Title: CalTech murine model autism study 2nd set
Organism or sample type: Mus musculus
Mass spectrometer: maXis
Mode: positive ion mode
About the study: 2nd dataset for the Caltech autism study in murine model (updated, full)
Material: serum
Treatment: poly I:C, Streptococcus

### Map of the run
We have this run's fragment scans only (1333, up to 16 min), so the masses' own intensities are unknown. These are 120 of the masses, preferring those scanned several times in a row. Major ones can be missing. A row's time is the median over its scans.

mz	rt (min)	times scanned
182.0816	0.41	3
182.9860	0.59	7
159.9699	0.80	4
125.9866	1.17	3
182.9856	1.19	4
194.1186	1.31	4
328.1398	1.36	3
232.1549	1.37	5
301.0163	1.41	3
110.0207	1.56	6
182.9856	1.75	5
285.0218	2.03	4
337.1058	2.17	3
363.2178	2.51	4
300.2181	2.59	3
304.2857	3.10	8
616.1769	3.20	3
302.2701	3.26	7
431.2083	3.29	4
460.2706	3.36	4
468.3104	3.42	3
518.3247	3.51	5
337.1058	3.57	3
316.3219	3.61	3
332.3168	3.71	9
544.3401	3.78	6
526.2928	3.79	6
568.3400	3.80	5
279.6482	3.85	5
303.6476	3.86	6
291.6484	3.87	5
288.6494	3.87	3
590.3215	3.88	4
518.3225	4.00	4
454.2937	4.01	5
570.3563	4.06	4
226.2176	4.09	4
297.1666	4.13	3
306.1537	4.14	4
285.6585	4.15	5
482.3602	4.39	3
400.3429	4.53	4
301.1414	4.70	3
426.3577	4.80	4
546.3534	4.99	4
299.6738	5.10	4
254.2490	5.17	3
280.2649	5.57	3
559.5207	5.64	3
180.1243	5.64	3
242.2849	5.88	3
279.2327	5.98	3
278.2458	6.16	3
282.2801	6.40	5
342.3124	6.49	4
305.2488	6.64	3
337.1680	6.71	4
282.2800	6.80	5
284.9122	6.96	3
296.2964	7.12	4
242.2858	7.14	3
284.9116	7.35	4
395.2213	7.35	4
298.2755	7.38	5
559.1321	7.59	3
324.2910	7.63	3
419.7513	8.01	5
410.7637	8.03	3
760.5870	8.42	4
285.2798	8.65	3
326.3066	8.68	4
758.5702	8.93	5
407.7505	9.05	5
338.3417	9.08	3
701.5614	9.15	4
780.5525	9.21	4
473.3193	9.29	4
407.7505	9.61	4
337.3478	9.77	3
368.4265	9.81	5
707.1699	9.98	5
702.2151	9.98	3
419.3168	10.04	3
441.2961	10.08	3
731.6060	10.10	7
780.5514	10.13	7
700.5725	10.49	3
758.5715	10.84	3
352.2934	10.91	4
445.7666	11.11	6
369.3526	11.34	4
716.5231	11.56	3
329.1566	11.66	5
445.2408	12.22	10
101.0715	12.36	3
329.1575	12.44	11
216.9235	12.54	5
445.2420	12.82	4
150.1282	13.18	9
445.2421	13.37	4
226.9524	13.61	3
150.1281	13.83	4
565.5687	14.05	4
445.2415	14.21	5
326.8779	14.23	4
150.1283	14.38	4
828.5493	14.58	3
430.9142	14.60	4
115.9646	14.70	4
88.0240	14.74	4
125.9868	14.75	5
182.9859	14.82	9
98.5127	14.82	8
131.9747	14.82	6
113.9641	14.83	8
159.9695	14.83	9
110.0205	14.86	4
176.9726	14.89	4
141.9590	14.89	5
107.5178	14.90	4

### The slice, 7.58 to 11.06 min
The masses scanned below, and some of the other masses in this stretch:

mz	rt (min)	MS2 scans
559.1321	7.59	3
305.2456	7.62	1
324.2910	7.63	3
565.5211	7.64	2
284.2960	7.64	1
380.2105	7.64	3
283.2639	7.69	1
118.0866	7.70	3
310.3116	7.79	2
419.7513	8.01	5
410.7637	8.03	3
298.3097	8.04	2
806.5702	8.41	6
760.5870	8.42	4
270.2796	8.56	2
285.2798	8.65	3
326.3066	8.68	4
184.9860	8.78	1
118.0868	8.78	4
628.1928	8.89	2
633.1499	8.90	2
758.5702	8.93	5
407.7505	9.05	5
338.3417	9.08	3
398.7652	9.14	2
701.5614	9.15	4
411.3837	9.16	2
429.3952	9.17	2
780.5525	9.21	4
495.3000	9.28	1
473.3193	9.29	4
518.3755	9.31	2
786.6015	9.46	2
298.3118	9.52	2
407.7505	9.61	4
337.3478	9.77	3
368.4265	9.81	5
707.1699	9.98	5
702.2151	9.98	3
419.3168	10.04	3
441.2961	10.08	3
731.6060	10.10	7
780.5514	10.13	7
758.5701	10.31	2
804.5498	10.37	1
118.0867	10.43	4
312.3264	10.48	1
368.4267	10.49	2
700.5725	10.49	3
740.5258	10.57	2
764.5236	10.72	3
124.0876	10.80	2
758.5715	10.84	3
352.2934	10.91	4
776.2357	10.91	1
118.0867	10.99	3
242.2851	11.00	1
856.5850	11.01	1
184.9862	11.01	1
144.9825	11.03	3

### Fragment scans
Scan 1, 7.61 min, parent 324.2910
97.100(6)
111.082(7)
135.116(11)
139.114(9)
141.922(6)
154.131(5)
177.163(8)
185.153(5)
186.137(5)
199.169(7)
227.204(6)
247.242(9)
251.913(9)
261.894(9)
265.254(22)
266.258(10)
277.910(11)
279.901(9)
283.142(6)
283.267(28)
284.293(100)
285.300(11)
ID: Ion formula C20H38NO2+; adduct and structure open. This scan alone may not settle the call.

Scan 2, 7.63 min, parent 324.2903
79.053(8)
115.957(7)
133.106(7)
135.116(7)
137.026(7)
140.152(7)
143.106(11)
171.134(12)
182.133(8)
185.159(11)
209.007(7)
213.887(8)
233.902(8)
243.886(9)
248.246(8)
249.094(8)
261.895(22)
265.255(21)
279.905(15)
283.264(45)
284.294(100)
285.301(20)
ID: Ion formula C20H38NO2+; adduct and structure open.
Peak assignments:
  283.264: C18H35O2+
  265.255: C18H33O+
  143.106: C8H15O2+

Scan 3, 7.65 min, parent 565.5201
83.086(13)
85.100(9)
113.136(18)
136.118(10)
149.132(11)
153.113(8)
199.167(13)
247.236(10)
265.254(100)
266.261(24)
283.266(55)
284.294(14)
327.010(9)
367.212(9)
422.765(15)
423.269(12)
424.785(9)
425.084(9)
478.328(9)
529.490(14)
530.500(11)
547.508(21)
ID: Ion formula C36H69O4+; adduct and structure open.
Peak assignments:
  547.508: C36H67O3+
  283.266: C18H35O2+
  265.254: C18H33O+
  149.132: C11H17+
  83.086: C6H11+

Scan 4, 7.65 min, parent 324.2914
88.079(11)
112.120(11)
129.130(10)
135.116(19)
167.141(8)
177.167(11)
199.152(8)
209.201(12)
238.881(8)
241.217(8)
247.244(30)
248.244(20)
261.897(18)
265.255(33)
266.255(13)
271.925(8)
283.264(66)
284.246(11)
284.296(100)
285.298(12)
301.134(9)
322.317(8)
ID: Tentative composition C20H38NO2+.
Peak assignments:
  283.264: C18H35O2+
  265.255: C18H33O+
  247.244: C18H31+
  241.217: C15H29O2+
  135.116: C10H15+

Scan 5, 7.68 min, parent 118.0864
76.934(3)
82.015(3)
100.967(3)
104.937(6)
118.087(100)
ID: Ion formula C5H12NO2+; adduct and structure open.

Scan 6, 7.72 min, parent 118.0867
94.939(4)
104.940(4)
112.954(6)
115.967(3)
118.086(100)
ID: Tentative composition C5H12NO2+.

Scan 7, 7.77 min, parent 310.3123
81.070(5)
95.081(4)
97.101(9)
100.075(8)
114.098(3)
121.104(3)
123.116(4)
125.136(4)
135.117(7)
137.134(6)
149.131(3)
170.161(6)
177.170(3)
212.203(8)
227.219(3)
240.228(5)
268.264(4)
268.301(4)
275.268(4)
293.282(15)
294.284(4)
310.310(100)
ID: Tentative composition C20H40NO+.

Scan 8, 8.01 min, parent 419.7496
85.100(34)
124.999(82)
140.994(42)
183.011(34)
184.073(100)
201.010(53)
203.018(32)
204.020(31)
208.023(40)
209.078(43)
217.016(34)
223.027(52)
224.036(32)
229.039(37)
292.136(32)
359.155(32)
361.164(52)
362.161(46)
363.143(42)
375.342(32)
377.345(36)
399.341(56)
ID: No confident match or formula.

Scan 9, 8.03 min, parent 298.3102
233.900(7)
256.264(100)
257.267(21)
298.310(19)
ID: C19H40NO+; most likely C19H39NO as [M+H]+. No structure assigned. Likely class: Fatty Acyls. This scan alone may not settle the call.
Peak assignments:
  298.310: precursor
  256.264: C16H34NO+
Possible structures for C19H39NO [M+H]+ (probability):
  0.12 Hexadecanoic acid propylamide, CCCCCCCCCCCCCCCC(=O)NCCC
  0.07 Palmitoylisopropylamide, CCCCCCCCCCCCCCCC(=O)NC(C)C
  0.81 something else

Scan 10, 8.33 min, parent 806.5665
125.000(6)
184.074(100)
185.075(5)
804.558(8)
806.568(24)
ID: C46H81NO8P+; most likely C46H80NO8P as [M+H]+. No structure assigned. Likely class: Glycerophospholipids.
Peak assignments:
  806.568: precursor
  184.074: C5H15NO4P+
  125.000: C2H6O4P+

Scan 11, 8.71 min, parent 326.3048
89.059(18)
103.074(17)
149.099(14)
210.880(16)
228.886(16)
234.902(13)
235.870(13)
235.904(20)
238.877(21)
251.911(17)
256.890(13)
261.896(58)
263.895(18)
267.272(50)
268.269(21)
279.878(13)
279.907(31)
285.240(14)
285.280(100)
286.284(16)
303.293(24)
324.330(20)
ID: Tentative composition C20H40NO2+. Some main peaks are unassigned, so the spectrum may be mixed.

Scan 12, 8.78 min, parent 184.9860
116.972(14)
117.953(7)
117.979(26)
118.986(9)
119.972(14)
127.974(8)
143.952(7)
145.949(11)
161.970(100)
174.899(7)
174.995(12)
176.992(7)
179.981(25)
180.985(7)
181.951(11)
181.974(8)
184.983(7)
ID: Reads as inorganic or metal-containing ion.

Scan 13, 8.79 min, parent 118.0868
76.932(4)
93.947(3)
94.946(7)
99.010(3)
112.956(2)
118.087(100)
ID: Tentative composition C5H12NO2+. This scan alone may not settle the call.

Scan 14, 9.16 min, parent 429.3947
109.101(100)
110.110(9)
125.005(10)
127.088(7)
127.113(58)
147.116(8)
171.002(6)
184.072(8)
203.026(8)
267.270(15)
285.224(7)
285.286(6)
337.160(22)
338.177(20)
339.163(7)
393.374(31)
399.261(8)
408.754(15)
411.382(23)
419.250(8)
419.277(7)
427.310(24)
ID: Ion formula C26H53O4+; adduct and structure open.
Peak assignments:
  411.382: C26H51O3+
  393.374: C26H49O2+
  267.270: C18H35O+
  127.113: C8H15O+
  109.101: C8H13+

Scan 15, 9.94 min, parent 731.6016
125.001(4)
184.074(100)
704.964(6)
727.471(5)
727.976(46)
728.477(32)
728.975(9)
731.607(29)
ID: Ion formula C41H84N2O6P+; adduct and structure open. This scan alone may not settle the call.
Peak assignments:
  731.607: precursor
  184.074: C5H15NO4P+
  125.001: C2H6O4P+

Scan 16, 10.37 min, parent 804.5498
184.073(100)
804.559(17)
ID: Probably PC 38:7, C46H78NO8P, as [M+H]+. This scan alone may not settle the call.
Peak assignments:
  804.559: precursor
  184.073: C5H15NO4P+

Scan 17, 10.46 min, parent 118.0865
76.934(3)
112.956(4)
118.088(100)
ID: Tentative composition C5H12NO2+.

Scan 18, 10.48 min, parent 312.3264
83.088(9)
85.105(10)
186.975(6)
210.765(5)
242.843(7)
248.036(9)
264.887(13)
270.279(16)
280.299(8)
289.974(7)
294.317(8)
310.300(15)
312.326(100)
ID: Ion formula C20H42NO+; adduct and structure open.

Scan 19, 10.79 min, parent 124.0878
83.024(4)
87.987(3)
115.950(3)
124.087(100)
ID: Tentative composition C6H10N3+. This scan alone may not settle the call.

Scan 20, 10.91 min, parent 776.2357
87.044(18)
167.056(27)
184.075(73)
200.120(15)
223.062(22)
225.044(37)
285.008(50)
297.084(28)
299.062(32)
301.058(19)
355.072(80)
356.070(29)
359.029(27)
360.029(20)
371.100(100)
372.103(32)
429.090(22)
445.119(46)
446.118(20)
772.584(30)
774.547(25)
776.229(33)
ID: Reads as siloxane background ion.

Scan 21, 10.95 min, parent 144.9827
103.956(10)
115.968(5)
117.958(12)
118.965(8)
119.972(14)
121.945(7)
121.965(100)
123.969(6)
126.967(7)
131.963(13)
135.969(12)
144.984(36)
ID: Reads as inorganic or metal-containing ion.

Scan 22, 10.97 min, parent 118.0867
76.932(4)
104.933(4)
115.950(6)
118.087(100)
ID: Tentative composition C5H12NO2+.

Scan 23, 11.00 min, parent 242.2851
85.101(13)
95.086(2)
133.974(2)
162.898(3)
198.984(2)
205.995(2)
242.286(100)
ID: Ion formula C16H36N+; adduct and structure open. Likely class: Organonitrogen compounds.
Peak assignments:
  242.286: precursor
  85.101: C6H13+

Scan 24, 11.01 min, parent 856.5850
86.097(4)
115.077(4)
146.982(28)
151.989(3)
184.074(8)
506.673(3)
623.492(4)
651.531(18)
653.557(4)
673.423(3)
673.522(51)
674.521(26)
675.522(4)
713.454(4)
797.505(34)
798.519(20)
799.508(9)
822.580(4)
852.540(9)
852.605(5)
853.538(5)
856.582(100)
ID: A weak lead: PC 40:6, C48H84NO8P, [M+Na]+.
Peak assignments:
  856.582: precursor
  798.519: C45H76NaO8P+•
  797.505: C45H75NaO8P+
  713.454: C40H67NaO7P+
  146.982: C2H5NaO4P+
  86.097: C5H12N+

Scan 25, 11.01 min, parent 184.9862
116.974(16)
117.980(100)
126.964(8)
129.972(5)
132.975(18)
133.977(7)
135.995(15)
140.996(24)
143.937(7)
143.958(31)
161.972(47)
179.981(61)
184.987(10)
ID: Reads as inorganic or metal-containing ion.

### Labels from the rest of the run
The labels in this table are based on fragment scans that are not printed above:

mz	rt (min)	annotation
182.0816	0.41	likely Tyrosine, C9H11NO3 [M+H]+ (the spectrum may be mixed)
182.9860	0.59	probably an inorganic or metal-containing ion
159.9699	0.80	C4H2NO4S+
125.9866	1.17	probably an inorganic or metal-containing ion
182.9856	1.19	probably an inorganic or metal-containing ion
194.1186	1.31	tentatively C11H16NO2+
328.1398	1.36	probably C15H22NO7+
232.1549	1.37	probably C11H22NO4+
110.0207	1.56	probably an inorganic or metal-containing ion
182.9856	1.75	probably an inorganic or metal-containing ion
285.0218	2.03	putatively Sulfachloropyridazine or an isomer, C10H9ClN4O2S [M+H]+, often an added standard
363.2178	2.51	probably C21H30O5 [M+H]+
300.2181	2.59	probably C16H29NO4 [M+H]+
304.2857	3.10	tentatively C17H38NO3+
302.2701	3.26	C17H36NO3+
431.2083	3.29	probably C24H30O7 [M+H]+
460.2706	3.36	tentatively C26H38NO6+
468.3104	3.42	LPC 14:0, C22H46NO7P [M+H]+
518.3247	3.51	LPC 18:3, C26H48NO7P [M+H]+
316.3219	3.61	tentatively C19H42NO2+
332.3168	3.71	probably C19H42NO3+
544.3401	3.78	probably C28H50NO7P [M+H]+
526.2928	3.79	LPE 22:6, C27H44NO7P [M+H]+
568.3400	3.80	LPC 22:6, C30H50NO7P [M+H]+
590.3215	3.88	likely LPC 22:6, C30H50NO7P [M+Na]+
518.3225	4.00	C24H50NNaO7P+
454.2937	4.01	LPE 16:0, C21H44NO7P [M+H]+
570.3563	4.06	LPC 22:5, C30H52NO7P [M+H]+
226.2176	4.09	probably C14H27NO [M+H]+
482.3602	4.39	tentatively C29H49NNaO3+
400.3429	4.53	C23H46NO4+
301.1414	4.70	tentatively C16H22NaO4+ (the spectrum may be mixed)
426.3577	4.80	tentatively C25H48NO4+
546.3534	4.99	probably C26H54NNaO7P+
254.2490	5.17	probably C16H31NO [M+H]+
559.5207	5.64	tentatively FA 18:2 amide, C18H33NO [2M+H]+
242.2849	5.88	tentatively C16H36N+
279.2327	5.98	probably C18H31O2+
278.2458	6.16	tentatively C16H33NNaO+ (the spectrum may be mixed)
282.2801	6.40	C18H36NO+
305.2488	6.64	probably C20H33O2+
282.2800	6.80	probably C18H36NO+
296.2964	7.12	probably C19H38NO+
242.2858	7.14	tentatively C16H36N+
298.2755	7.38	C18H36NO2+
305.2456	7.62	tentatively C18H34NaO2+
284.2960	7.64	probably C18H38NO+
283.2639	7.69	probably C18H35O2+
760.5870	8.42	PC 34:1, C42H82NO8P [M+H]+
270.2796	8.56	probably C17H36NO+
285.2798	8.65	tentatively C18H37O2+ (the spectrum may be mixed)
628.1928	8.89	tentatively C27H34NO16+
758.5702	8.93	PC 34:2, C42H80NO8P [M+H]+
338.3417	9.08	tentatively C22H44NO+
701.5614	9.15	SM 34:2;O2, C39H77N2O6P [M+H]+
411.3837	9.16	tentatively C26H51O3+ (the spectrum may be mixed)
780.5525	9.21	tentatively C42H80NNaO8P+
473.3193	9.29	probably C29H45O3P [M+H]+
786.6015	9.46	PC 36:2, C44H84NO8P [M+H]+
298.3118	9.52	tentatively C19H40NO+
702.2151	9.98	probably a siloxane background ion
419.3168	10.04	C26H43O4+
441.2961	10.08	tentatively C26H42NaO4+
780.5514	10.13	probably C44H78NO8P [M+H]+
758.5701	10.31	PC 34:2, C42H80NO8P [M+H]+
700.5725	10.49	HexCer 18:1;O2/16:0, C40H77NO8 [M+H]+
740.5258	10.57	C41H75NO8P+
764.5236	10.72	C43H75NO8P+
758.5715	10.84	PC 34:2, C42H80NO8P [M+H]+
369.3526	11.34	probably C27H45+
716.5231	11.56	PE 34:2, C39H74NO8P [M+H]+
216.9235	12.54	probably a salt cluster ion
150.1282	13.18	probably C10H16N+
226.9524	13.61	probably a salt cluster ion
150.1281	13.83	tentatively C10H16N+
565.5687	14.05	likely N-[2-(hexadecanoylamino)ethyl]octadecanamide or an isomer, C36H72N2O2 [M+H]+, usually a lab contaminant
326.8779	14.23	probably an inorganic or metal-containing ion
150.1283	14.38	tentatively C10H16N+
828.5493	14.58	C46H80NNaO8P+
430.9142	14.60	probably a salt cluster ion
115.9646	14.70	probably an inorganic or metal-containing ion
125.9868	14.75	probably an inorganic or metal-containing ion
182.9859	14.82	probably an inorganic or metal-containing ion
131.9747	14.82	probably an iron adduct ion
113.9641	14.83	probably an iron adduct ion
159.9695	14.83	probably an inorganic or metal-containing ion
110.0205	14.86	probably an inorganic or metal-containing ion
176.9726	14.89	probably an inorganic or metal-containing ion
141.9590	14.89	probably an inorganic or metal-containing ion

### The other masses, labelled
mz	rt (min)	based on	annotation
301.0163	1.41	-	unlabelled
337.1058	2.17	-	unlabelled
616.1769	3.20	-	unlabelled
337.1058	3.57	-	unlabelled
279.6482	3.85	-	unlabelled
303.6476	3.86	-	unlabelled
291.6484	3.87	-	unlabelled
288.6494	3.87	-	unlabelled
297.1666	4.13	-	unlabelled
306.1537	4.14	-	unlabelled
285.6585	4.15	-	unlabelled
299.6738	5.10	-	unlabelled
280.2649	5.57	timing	probably [M+H]+ of the molecule that gives 559.5207 (tentatively FA 18:2 amide)
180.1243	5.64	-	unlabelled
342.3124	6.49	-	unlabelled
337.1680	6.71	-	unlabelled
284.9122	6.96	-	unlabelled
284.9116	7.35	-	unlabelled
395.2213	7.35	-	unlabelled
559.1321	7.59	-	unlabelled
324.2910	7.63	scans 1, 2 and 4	probably C20H38NO2+
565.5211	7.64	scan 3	C36H69O4+
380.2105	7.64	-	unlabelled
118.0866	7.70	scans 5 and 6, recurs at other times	probably C5H12NO2+ (perhaps background, or a peak's tail)
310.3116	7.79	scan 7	tentatively C20H40NO+
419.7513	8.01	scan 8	unlabelled
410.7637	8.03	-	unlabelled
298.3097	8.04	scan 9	probably C19H39NO [M+H]+
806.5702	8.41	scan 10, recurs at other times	probably C46H80NO8P [M+H]+ (perhaps background, or a peak's tail)
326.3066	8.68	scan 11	tentatively C20H40NO2+ (the spectrum may be mixed)
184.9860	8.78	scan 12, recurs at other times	probably an inorganic or metal-containing ion (perhaps background, or a peak's tail)
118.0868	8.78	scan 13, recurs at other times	tentatively C5H12NO2+ (perhaps background, or a peak's tail)
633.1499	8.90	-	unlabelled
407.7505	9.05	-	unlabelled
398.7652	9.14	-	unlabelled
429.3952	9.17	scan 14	C26H53O4+
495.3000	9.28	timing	probably [M+Na]+ of the molecule that gives 473.3193 (C29H45O3P)
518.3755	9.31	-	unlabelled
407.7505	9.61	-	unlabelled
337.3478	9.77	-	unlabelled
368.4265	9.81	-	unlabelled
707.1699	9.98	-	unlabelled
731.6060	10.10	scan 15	probably C41H84N2O6P+
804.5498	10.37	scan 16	likely PC 38:7, C46H78NO8P [M+H]+
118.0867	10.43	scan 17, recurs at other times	tentatively C5H12NO2+ (perhaps background, or a peak's tail)
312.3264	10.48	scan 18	probably C20H42NO+
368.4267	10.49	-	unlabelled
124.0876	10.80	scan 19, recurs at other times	tentatively C6H10N3+ (perhaps background, or a peak's tail)
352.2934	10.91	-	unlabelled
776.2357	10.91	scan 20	probably a siloxane background ion
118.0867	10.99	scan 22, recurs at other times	tentatively C5H12NO2+ (perhaps background, or a peak's tail)
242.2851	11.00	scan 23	C16H36N+
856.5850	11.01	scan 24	tentatively PC 40:6, C48H84NO8P [M+Na]+
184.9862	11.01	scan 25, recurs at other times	probably an inorganic or metal-containing ion (perhaps background, or a peak's tail)
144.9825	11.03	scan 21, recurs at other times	probably an inorganic or metal-containing ion (perhaps background, or a peak's tail)
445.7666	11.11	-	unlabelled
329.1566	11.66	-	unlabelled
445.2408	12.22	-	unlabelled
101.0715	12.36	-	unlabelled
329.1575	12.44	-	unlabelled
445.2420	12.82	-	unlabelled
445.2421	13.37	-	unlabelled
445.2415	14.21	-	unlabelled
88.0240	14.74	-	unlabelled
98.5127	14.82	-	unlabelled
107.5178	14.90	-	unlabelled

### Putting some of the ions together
- At 5.64 min, 2 masses probably come from one molecule, tentatively FA 18:2 amide (C18H33NO): 559.5207 [2M+H]+ and 280.2649 [M+H]+.
- At 9.29 min, 2 masses probably come from one molecule, C29H45O3P: 473.3193 [M+H]+ and 495.3000 [M+Na]+.